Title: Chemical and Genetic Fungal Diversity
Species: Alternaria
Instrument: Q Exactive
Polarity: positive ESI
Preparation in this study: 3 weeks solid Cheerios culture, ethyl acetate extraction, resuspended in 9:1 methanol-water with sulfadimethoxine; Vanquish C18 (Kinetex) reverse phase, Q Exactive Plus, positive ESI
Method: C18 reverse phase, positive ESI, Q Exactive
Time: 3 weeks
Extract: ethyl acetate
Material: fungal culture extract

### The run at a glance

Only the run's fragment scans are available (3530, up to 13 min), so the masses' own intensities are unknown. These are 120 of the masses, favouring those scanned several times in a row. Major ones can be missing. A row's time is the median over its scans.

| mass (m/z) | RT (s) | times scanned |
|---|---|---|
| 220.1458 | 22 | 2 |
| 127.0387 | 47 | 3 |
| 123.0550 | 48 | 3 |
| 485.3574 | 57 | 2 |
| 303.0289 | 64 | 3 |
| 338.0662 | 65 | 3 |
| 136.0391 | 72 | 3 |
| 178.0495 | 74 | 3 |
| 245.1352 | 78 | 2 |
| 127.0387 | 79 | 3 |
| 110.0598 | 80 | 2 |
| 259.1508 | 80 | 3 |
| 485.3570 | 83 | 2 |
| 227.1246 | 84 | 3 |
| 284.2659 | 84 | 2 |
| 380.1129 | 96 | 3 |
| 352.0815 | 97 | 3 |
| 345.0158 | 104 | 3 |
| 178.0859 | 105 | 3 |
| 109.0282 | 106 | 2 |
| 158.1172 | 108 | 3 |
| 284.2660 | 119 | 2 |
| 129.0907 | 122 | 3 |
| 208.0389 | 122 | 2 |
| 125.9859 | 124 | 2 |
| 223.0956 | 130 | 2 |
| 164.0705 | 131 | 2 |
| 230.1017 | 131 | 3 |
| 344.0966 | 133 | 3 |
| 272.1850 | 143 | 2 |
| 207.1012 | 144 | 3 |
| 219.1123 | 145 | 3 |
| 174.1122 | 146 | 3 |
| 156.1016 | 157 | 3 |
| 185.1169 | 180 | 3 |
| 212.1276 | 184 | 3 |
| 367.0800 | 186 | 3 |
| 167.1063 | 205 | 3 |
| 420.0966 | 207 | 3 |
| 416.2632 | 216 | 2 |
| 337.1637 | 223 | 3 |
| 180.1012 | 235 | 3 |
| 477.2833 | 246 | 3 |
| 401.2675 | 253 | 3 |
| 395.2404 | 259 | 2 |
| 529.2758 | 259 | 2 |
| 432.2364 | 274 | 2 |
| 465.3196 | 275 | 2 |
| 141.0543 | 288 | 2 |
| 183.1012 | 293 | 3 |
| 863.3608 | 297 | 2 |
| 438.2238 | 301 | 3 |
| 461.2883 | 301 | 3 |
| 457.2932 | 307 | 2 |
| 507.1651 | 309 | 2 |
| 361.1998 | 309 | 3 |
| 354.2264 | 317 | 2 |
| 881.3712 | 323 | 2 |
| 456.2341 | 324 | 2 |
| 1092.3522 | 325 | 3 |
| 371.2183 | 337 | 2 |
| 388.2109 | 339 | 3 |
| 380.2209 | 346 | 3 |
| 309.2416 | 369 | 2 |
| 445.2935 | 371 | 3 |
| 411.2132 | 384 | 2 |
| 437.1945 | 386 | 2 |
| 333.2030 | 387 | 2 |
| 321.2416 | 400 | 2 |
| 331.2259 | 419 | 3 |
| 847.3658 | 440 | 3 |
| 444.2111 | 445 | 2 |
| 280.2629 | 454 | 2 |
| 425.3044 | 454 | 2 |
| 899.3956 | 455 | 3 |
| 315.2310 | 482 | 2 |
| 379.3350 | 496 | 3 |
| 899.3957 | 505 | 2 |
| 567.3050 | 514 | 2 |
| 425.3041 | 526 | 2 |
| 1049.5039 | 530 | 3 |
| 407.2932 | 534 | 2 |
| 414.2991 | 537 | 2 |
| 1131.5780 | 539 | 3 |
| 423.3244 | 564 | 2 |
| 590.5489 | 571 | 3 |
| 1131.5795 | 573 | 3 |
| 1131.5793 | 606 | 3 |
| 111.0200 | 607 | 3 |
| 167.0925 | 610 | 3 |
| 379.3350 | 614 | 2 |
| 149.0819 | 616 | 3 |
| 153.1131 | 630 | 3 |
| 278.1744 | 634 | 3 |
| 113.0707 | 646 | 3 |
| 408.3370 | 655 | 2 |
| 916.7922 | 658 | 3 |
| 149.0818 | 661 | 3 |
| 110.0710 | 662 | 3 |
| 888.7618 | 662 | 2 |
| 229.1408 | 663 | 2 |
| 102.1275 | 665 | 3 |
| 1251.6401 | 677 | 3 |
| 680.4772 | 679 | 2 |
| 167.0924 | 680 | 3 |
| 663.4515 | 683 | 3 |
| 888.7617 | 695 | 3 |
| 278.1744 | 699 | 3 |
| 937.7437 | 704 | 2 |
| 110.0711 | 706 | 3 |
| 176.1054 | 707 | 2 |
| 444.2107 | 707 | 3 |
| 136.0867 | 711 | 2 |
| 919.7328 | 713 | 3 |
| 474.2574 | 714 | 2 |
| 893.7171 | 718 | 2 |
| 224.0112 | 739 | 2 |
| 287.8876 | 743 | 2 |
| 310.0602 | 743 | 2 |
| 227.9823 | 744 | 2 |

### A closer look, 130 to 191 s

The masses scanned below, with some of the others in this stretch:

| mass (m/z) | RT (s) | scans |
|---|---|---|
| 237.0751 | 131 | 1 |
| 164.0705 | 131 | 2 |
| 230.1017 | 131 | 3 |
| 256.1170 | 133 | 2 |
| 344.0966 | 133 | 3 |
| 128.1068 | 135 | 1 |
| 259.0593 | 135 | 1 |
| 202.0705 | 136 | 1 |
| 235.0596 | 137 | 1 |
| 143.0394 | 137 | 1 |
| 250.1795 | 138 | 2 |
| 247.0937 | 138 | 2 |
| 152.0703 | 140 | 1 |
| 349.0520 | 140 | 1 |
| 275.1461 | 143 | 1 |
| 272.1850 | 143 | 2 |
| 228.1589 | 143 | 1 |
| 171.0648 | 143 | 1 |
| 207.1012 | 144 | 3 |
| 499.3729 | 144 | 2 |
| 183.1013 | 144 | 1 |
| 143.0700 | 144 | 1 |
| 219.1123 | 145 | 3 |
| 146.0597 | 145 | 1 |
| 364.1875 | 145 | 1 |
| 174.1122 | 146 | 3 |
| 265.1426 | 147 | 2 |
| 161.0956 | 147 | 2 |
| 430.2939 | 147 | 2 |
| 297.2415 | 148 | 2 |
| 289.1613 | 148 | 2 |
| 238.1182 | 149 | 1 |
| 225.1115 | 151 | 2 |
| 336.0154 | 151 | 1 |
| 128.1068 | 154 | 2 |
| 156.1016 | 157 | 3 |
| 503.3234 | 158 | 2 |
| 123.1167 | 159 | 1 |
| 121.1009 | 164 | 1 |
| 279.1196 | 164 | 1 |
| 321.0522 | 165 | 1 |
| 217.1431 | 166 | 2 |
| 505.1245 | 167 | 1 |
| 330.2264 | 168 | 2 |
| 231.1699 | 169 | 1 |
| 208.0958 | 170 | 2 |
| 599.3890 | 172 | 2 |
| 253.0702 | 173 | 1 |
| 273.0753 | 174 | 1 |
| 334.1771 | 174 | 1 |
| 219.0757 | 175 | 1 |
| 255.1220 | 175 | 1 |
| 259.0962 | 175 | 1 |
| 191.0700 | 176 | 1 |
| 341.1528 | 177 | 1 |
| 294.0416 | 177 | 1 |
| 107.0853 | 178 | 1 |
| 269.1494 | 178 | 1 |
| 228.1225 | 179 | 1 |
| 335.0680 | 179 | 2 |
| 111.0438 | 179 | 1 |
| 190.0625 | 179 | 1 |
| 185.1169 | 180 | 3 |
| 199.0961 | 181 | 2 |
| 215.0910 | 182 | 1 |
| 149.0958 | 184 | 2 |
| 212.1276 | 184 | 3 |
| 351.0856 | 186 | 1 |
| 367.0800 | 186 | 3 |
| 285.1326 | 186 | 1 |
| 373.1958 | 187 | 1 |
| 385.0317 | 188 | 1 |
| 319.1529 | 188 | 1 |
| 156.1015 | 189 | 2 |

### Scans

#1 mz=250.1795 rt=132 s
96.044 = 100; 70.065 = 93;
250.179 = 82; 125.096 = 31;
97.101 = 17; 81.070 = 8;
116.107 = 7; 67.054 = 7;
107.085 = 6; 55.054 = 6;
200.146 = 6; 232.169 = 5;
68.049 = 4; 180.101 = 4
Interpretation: Tentatively 1-(2,3-dihydro-1H-pyrrol-1-yl)-2-methyldec-8-ene-1,3-dione, CC=CCCCCC(=O)C(C)C(=O)N1C=CCC1 (C15H23NO2, [M+H]+).
Possible structures for C15H23NO2 [M+H]+ (probability):
  0.51 1-(2,3-dihydro-1H-pyrrol-1-yl)-2-methyldec-8-ene-1,3-dione, CC=CCCCCC(=O)C(C)C(=O)N1C=CCC1
  0.49 something else
Peaks:
  55.054 C4H7+ (loss of C11H17NO2)
  67.054 C5H7+ (loss of C10H17NO2)
  68.049 C4H6N+ (loss of C11H18O2)
  70.065 C4H8N+ (loss of C11H16O2)
  81.070 C6H9+ (loss of C9H15NO2)
  96.044 C5H6NO+ (loss of C10H18O)
  97.101 C7H13+ (loss of C8H11NO2)
  107.085 C8H11+ (loss of C7H13NO2)
  116.107 C6H14NO+ (loss of C9H10O)
  125.096 C8H13O+ (loss of C7H11NO)
  180.101 C10H14NO2+ (loss of C5H10)
  232.169 C15H22NO+ (loss of H2O)
  250.179 C15H24NO2+ precursor

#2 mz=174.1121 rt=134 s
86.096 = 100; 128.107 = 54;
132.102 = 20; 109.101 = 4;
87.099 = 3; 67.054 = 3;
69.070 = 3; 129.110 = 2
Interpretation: Tentatively N-acetyl-l-leucine, CC(=O)NC(CC(C)C)C(=O)O or a related isomer (C8H15NO3, [M+H]+). Class: Carboxylic acids and derivatives.
Peaks:
  86.096 C5H12N+ (loss of C3H4O3)
  128.107 C7H14NO+ (loss of CH2O2)
  132.102 C6H14NO2+ (loss of C2H2O)

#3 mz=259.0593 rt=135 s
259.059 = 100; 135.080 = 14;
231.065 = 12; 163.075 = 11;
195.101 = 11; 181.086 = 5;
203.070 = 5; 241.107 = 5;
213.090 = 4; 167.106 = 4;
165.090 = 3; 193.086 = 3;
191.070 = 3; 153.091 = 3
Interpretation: The ion is C14H11O5+. A better scan would help confirm this.

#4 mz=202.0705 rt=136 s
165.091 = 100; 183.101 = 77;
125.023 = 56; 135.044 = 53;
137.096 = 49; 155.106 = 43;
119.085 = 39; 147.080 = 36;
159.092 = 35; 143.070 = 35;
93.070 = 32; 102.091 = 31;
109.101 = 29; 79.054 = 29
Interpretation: Best ion formula, uncertain: C8H12NO5+. A better scan would help confirm this. Much of the strong signal is not assigned to this ion.

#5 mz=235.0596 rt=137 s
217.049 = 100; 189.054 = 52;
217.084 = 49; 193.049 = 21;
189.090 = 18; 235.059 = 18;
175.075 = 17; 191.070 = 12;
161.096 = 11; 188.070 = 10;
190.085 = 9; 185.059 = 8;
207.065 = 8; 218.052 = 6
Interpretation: C12H11O5+; most likely C12H10O5 as [M+H]+. No structure assigned.
Possible structures for C12H10O5 [M+H]+ (probability):
  0.12 Cc1cc(=O)c2c(CC(=O)O)cc(O)cc2o1
  0.08 Anhydrobrazilic Acid, COc1ccc2c(=O)c(CC(=O)O)coc2c1
  0.04 6-acetyl-5,7-dihydroxy-2-methylchromen-4-one, CC(=O)c1c(O)cc2oc(C)cc(=O)c2c1O
  0.76 something else
Peaks:
  189.054 C11H9O3+ (loss of CH2O2)
  191.070 C11H11O3+ (loss of CO2)
  193.049 C10H9O4+ (loss of C2H2O)
  207.065 C11H11O4+ (loss of CO)
  217.049 C12H9O4+ (loss of H2O)
  235.059 C12H11O5+ precursor

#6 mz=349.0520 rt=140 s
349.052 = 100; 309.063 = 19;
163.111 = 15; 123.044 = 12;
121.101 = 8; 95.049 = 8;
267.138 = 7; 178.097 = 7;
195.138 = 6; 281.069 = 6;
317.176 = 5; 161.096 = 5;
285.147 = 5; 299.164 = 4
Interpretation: Best ion formula, uncertain: C14H14NaO9+. Another ion of the same compound would help confirm this.

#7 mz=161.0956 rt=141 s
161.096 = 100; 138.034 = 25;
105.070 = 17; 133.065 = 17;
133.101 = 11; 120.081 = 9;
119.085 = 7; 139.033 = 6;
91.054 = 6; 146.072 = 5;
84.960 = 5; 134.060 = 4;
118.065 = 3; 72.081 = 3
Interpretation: Neutral losses: CO to 133.101, C2H4 to 133.065, C2H2O to 119.085. Small ions: 133.101 C10H13+, 120.081 C8H10N+, 119.085 C9H11+, 118.065 C8H8N+, 105.070 C8H9+, 91.054 C7H7+. Commonly read as 120.081 (phenylalanine immonium), 91.054 (benzyl or tropylium), though other structures fit.

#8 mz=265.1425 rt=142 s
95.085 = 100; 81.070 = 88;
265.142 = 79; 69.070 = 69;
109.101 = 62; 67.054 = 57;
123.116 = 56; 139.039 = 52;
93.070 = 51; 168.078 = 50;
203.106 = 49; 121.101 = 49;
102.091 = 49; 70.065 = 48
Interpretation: Small ions: 139.039 C7H7O3+, 123.116 C9H15+, 121.101 C9H13+, 109.101 C8H13+, 102.091 C5H12NO+, 95.085 C7H11+, 93.070 C7H9+, 81.070 C6H9+, 70.065 C4H8N+, 69.070 C5H9+, 67.054 C5H7+. Commonly read as 70.065 (proline immonium), though other structures fit.

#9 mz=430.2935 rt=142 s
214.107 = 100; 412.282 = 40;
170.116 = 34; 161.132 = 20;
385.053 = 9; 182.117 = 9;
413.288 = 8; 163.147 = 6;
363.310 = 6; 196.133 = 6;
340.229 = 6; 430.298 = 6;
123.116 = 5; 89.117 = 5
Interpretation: Tentatively CCC(C)c1c(O)c(C(=O)C2C3C(C)CC(C)CC3C=CC2C2(C)OC2C)c(O)n1C (C26H39NO4, [M+H]+).
Possible structures for C26H39NO4 [M+H]+ (probability):
  0.55 CCC(C)c1c(O)c(C(=O)C2C3C(C)CC(C)CC3C=CC2C2(C)OC2C)c(O)n1C
  0.09 CC(C)CC1C(=O)C(=C(O)C2C3C(C)CC(C)CC3C=CC2C2(C)OC2C)C(=O)N1C
  0.05 CC1=CC2CC(C)CC(C)C2C(C(=O)C2=C(O)C(C(C)C)N(C)C2=O)C1C1(C)OC1C
  0.04 Trichobotrysin A, CCC(C)C1C(=O)C(=C(O)C2C3C(C)CCCC3C=C(C)C2C2(C)OC2C)C(=O)N1C
  0.27 something else
Peaks:
  123.116 C9H15+
  161.132 C12H17+
  163.147 C12H19+
  170.116 C9H16NO2+
  182.117 C10H16NO2+
  196.133 C11H18NO2+
  214.107 C10H16NO4+
  412.282 C26H38NO3+ (loss of H2O)
  430.298 C26H40NO4+ precursor

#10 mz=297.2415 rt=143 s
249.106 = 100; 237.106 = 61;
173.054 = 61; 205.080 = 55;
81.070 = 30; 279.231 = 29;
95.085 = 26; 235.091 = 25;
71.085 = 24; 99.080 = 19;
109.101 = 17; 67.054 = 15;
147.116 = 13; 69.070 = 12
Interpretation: The ion is C18H33O3+. Much of the strong signal is not assigned to this ion.

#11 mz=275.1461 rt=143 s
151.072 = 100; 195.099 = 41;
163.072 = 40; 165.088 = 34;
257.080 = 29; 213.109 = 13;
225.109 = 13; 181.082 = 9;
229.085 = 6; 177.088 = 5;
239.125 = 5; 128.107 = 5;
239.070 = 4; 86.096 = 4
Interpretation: Best ion formula, uncertain: C9H19N6O4+.
Possible structures for C9H18N6O4 [M+H]+ (probability):
  0.09 COCN(CO)c1nc(N)nc(N(CO)COC)n1 (in silico)
  0.07 COCN(COC)c1nc(N)nc(N(CO)CO)n1
  0.04 COCNc1nc(NCOC)nc(N(CO)CO)n1
  0.80 something else
Peaks:
  163.072 C6H7N6+
  165.088 C6H9N6+
  177.088 C7H9N6+
  181.082 C6H9N6O+
  195.099 C7H11N6O+
  213.109 C7H13N6O2+ (loss of C2H6O2)
  225.109 C8H13N6O2+
  239.125 C9H15N6O2+ (loss of 2 H2O)

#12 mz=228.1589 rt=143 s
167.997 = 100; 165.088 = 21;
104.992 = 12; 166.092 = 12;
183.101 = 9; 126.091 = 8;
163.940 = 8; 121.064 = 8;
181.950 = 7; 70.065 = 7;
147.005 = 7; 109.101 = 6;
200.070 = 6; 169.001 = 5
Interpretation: Best ion formula, uncertain: C12H22NO3+. A better scan would help confirm this. Much of the strong signal is not assigned to this ion.

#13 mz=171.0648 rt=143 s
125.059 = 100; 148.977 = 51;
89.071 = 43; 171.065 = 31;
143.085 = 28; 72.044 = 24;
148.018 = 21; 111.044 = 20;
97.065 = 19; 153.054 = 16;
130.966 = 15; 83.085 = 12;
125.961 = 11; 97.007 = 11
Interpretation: C8H11O4+; most likely C8H10O4 as [M+H]+. No structure assigned.

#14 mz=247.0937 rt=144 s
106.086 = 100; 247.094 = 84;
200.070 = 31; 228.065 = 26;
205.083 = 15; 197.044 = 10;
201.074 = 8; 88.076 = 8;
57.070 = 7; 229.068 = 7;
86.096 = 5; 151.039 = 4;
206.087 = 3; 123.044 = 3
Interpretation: Best ion formula, uncertain: C12H16NaO4+. A better scan would help confirm this. Much of the strong signal is not assigned to this ion.

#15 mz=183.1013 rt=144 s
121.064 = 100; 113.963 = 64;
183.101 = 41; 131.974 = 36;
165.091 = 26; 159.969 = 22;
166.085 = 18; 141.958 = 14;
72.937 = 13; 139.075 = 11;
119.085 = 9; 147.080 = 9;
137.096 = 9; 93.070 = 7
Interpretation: The ion is C10H15O3+.

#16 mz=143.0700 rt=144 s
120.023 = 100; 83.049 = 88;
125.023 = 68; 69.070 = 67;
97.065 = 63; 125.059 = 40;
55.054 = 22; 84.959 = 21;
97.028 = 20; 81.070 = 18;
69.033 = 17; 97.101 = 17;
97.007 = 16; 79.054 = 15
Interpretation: The ion is C7H11O3+.
Peaks:
  55.054 C4H7+ (loss of C3H4O3)
  69.033 C4H5O+ (loss of C3H6O2)
  69.070 C5H9+ (loss of C2H2O3)
  79.054 C6H7+ (loss of CH2O2 + H2O)
  81.070 C6H9+ (loss of CH2O3)
  83.049 C5H7O+ (loss of C2H4O2)
  97.028 C5H5O2+ (loss of C2H6O)
  97.065 C6H9O+ (loss of CH2O2)
  125.059 C7H9O2+ (loss of H2O)

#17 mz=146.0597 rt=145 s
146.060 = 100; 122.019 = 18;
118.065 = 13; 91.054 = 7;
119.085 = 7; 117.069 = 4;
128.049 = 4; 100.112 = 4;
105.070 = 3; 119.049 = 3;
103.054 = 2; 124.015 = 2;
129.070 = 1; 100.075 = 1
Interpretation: Best ion formula, uncertain: C9H8NO+.

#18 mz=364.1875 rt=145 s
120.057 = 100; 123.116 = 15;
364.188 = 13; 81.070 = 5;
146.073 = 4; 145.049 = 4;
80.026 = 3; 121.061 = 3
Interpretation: C17H31ClNO5+; most likely C17H30ClNO5 as [M+H]+. No structure assigned.
Possible structures for C17H30ClNO5 [M+H]+ (probability):
  0.18 CC1(C)CC(OC(=O)CCC(=O)OCCO)CC(C)(C)N1CCCl (in silico)
  0.82 something else
Peaks:
  81.070 C6H9+
  120.057 C5H11ClN+
  123.116 C9H15+
  364.188 C17H31ClNO5+ precursor

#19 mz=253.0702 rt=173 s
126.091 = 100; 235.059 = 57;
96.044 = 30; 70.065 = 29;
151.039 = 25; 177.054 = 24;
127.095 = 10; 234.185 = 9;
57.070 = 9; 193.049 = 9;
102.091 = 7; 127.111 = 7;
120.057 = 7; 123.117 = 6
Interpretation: Neutral losses: H2O to 235.059. Small ions: 102.091 C5H12NO+, 96.044 C5H6NO+, 70.065 C4H8N+, 57.070 C4H9+. Commonly read as 70.065 (proline immonium), though other structures fit.

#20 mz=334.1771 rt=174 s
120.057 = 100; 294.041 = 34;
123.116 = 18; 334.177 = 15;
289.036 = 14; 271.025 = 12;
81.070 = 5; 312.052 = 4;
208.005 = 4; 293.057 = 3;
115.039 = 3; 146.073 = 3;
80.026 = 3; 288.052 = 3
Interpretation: Small ions: 123.116 C9H15+, 81.070 C6H9+.

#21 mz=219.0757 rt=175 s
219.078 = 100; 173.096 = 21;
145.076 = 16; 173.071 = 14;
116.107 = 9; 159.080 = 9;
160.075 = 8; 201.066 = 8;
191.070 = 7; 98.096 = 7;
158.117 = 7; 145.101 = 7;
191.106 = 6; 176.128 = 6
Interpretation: Neutral losses: H2O to 201.066, CH2O2 to 173.071, C2H2O3 to 145.076. Small ions: 145.076 C9H9N2+.

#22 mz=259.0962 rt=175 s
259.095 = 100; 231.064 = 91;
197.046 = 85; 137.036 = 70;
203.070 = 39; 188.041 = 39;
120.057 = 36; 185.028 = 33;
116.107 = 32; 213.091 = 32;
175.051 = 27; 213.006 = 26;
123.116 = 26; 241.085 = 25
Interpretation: Neutral losses: C2H4 to 231.064, CH2O2 to 213.091. Small ions: 116.107 C6H14NO+.

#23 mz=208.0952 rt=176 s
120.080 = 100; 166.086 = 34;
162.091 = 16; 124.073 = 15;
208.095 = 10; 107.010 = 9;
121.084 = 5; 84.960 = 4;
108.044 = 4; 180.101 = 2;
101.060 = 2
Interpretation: [M+H]+ of C11H13NO3, probably N-acetylphenylalanine, CC(=O)NC(Cc1ccccc1)C(=O)O. Class: Carboxylic acids and derivatives.
Possible structures for C11H13NO3 [M+H]+ (probability):
  0.84 N-acetylphenylalanine, CC(=O)NC(Cc1ccccc1)C(=O)O
  0.16 something else
Peaks:
  120.080 C8H10N+ phenylalanine immonium
  162.091 C10H12NO+ (loss of CH2O2)
  166.086 C9H12NO2+ (loss of C2H2O)
  208.095 C11H14NO3+ precursor

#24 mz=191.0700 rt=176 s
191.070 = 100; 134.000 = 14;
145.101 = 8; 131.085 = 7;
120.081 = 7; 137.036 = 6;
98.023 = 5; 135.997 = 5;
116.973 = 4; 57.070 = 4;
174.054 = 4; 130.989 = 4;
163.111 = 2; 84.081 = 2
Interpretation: Small ions: 131.085 C10H11+, 84.081 C5H10N+, 57.070 C4H9+. Commonly read as 84.081 (lysine or pipecolate immonium), though other structures fit.

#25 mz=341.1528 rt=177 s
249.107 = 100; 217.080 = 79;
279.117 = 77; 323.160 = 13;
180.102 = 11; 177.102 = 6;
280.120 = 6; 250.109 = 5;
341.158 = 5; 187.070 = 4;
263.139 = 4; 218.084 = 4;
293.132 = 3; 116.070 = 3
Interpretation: C11H22N6NaO5+; most likely C11H22N6O5 as [M+Na]+. No structure assigned.
Possible structures for C11H22N6O5 [M+Na]+ (probability):
  0.20 COCNc1nc(N(CO)COC)nc(N(CO)COC)n1
  0.17 COCN(CO)c1nc(NCO)nc(N(COC)COC)n1
  0.63 something else
Peaks:
  217.080 C6H11N5O4+•
  249.107 C8H14N6NaO2+ (loss of C3H8O3)
  279.117 C9H16N6NaO3+ (loss of C2H6O2)
  341.158 C11H22N6NaO5+ precursor

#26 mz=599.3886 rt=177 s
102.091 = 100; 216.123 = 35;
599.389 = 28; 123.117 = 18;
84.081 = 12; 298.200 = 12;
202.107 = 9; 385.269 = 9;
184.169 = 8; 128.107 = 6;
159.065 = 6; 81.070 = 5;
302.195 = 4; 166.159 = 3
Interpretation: Ranked ion formulas (unconfirmed): C31H55N2O9+, score 0.65. Assuming C31H55N2O9+: assigned product ions: 385.269 C20H37N2O5+, 302.195 C15H28NO5+, 298.200 C16H28NO4+, 216.123 C10H18NO4+, 202.107 C9H16NO4+, 184.169 C11H22NO+, 159.065 C7H11O4+, 128.107 C7H14NO+, 123.117 C9H15+, 102.091 C5H12NO+, 84.081 C5H10N+, 81.070 C6H9+.

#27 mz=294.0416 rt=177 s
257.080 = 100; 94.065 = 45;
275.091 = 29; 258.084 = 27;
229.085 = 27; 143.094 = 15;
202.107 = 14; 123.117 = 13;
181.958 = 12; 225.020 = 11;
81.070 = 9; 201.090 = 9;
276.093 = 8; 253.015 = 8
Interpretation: Small ions: 94.065 C6H8N+, 81.070 C6H9+.

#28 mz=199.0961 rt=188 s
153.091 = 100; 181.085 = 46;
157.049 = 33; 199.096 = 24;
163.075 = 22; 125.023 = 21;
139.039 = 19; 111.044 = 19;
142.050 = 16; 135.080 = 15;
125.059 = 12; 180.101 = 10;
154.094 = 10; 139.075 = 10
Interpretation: C10H15O4+; most likely C10H14O4 as [M+H]+. No structure assigned.
Peaks:
  111.044 C6H7O2+ (loss of C4H8O2)
  125.023 C6H5O3+ (loss of C4H10O)
  125.059 C7H9O2+ (loss of C3H6O2)
  135.080 C9H11O+ (loss of CH2O2 + H2O)
  139.039 C7H7O3+ (loss of C3H8O)
  139.075 C8H11O2+ (loss of C2H4O2)
  153.091 C9H13O2+ (loss of CH2O2)
  157.049 C7H9O4+ (loss of C3H6)
  163.075 C10H11O2+ (loss of 2 H2O)
  181.085 C10H13O3+ (loss of H2O)
  199.096 C10H15O4+ precursor

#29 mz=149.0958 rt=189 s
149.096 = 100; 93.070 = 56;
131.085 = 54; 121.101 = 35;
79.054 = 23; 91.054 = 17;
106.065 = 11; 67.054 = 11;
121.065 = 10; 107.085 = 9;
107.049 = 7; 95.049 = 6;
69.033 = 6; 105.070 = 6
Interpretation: The ion is C10H13O+.
Peaks:
  67.054 C5H7+ (loss of C5H6O)
  69.033 C4H5O+ (loss of C6H8)
  79.054 C6H7+ (loss of C4H6O)
  91.054 C7H7+ (loss of C3H6O)
  93.070 C7H9+ (loss of C3H4O)
  95.049 C6H7O+ (loss of C4H6)
  105.070 C8H9+ (loss of C2H4O)
  107.049 C7H7O+ (loss of C3H6)
  107.085 C8H11+ (loss of C2H2O)
  121.065 C8H9O+ (loss of C2H4)
  121.101 C9H13+ (loss of CO)
  131.085 C10H11+ (loss of H2O)
  149.096 C10H13O+ precursor

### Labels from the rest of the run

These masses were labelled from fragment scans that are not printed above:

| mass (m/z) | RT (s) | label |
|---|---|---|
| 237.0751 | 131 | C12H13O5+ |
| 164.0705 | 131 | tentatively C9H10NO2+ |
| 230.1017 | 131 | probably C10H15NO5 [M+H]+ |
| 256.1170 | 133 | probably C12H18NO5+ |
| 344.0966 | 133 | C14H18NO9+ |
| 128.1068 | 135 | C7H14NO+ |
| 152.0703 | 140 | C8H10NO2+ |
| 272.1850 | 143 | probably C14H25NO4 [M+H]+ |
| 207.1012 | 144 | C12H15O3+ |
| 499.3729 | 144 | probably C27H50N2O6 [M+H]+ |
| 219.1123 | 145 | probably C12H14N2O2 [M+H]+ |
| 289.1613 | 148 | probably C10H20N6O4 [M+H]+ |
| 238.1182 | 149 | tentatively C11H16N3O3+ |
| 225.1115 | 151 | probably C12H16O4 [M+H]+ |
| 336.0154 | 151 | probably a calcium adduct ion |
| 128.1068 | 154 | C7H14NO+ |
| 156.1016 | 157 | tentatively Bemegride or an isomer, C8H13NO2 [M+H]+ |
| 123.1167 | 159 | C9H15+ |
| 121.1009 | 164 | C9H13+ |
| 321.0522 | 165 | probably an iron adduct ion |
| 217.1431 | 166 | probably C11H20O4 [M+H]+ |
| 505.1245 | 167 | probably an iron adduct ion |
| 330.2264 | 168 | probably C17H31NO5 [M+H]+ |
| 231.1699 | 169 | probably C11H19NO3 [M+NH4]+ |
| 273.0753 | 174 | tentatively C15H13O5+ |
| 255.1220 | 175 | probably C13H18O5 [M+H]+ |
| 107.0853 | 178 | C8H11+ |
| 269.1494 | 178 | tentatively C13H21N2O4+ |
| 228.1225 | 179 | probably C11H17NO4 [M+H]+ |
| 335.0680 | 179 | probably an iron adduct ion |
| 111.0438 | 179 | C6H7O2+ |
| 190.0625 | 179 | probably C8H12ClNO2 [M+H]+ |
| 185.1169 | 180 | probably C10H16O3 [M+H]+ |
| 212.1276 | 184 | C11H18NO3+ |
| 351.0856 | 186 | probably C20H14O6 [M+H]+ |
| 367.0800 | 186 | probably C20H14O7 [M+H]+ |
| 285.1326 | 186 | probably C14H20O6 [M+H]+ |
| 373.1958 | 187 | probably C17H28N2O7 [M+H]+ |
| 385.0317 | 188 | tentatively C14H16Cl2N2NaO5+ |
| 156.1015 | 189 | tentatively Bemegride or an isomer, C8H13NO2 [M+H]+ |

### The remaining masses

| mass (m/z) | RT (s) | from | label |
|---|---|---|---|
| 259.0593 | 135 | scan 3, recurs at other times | probably C14H11O5+ (perhaps background, or a peak's tail) |
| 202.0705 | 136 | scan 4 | tentatively C8H12NO5+ (the spectrum may be mixed) |
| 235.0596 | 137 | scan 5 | probably C12H10O5 [M+H]+ |
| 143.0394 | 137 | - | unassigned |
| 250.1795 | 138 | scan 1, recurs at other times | tentatively 1-(2,3-dihydro-1H-pyrrol-1-yl)-2-methyldec-8-ene-1,3-dione, C15H23NO2 [M+H]+ (perhaps background, or a peak's tail) |
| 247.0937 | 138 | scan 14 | tentatively C12H16NaO4+ (the spectrum may be mixed) |
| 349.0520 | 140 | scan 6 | tentatively C14H14NaO9+ |
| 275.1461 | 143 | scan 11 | tentatively C9H19N6O4+ |
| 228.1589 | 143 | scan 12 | tentatively C12H22NO3+ (the spectrum may be mixed) |
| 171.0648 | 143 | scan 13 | probably C8H10O4 [M+H]+ |
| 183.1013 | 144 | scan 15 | probably C10H15O3+ |
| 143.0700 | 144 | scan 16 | C7H11O3+ |
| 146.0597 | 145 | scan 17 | tentatively C9H8NO+ |
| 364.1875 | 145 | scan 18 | probably C17H30ClNO5 [M+H]+ |
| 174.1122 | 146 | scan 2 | tentatively N-acetyl-l-leucine or an isomer, C8H15NO3 [M+H]+ |
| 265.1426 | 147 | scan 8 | unassigned |
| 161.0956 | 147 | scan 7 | unassigned |
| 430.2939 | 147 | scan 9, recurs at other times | tentatively CCC(C)c1c(O)c(C(=O)C2C3C(C)CC(C)CC3C=CC2C2(C)OC2C)c(O)n1C, C26H39NO4 [M+H]+ (perhaps background, or a peak's tail) |
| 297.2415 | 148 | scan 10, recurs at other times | probably C18H33O3+ (the spectrum may be mixed) (perhaps background, or a peak's tail) |
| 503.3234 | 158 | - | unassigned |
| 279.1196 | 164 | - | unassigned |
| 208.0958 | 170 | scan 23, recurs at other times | likely N-acetylphenylalanine, C11H13NO3 [M+H]+ (perhaps background, or a peak's tail) |
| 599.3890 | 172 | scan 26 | unassigned |
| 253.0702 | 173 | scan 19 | unassigned |
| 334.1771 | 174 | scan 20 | unassigned |
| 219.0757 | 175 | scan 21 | unassigned |
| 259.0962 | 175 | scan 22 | unassigned |
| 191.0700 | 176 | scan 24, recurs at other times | unassigned (perhaps background, or a peak's tail) |
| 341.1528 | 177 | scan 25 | probably C11H22N6O5 [M+Na]+ |
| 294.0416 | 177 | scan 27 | unassigned |
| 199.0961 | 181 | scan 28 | probably C10H14O4 [M+H]+ |
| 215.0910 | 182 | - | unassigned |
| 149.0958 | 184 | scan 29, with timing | probably [M+H-2H2O]+ of the molecule that gives 185.1169 (C10H16O3) |
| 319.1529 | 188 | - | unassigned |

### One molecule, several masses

- At 180 s, 2 masses probably come from one molecule, C10H16O3: 185.1169 [M+H]+ and 149.0958 [M+H-2H2O]+.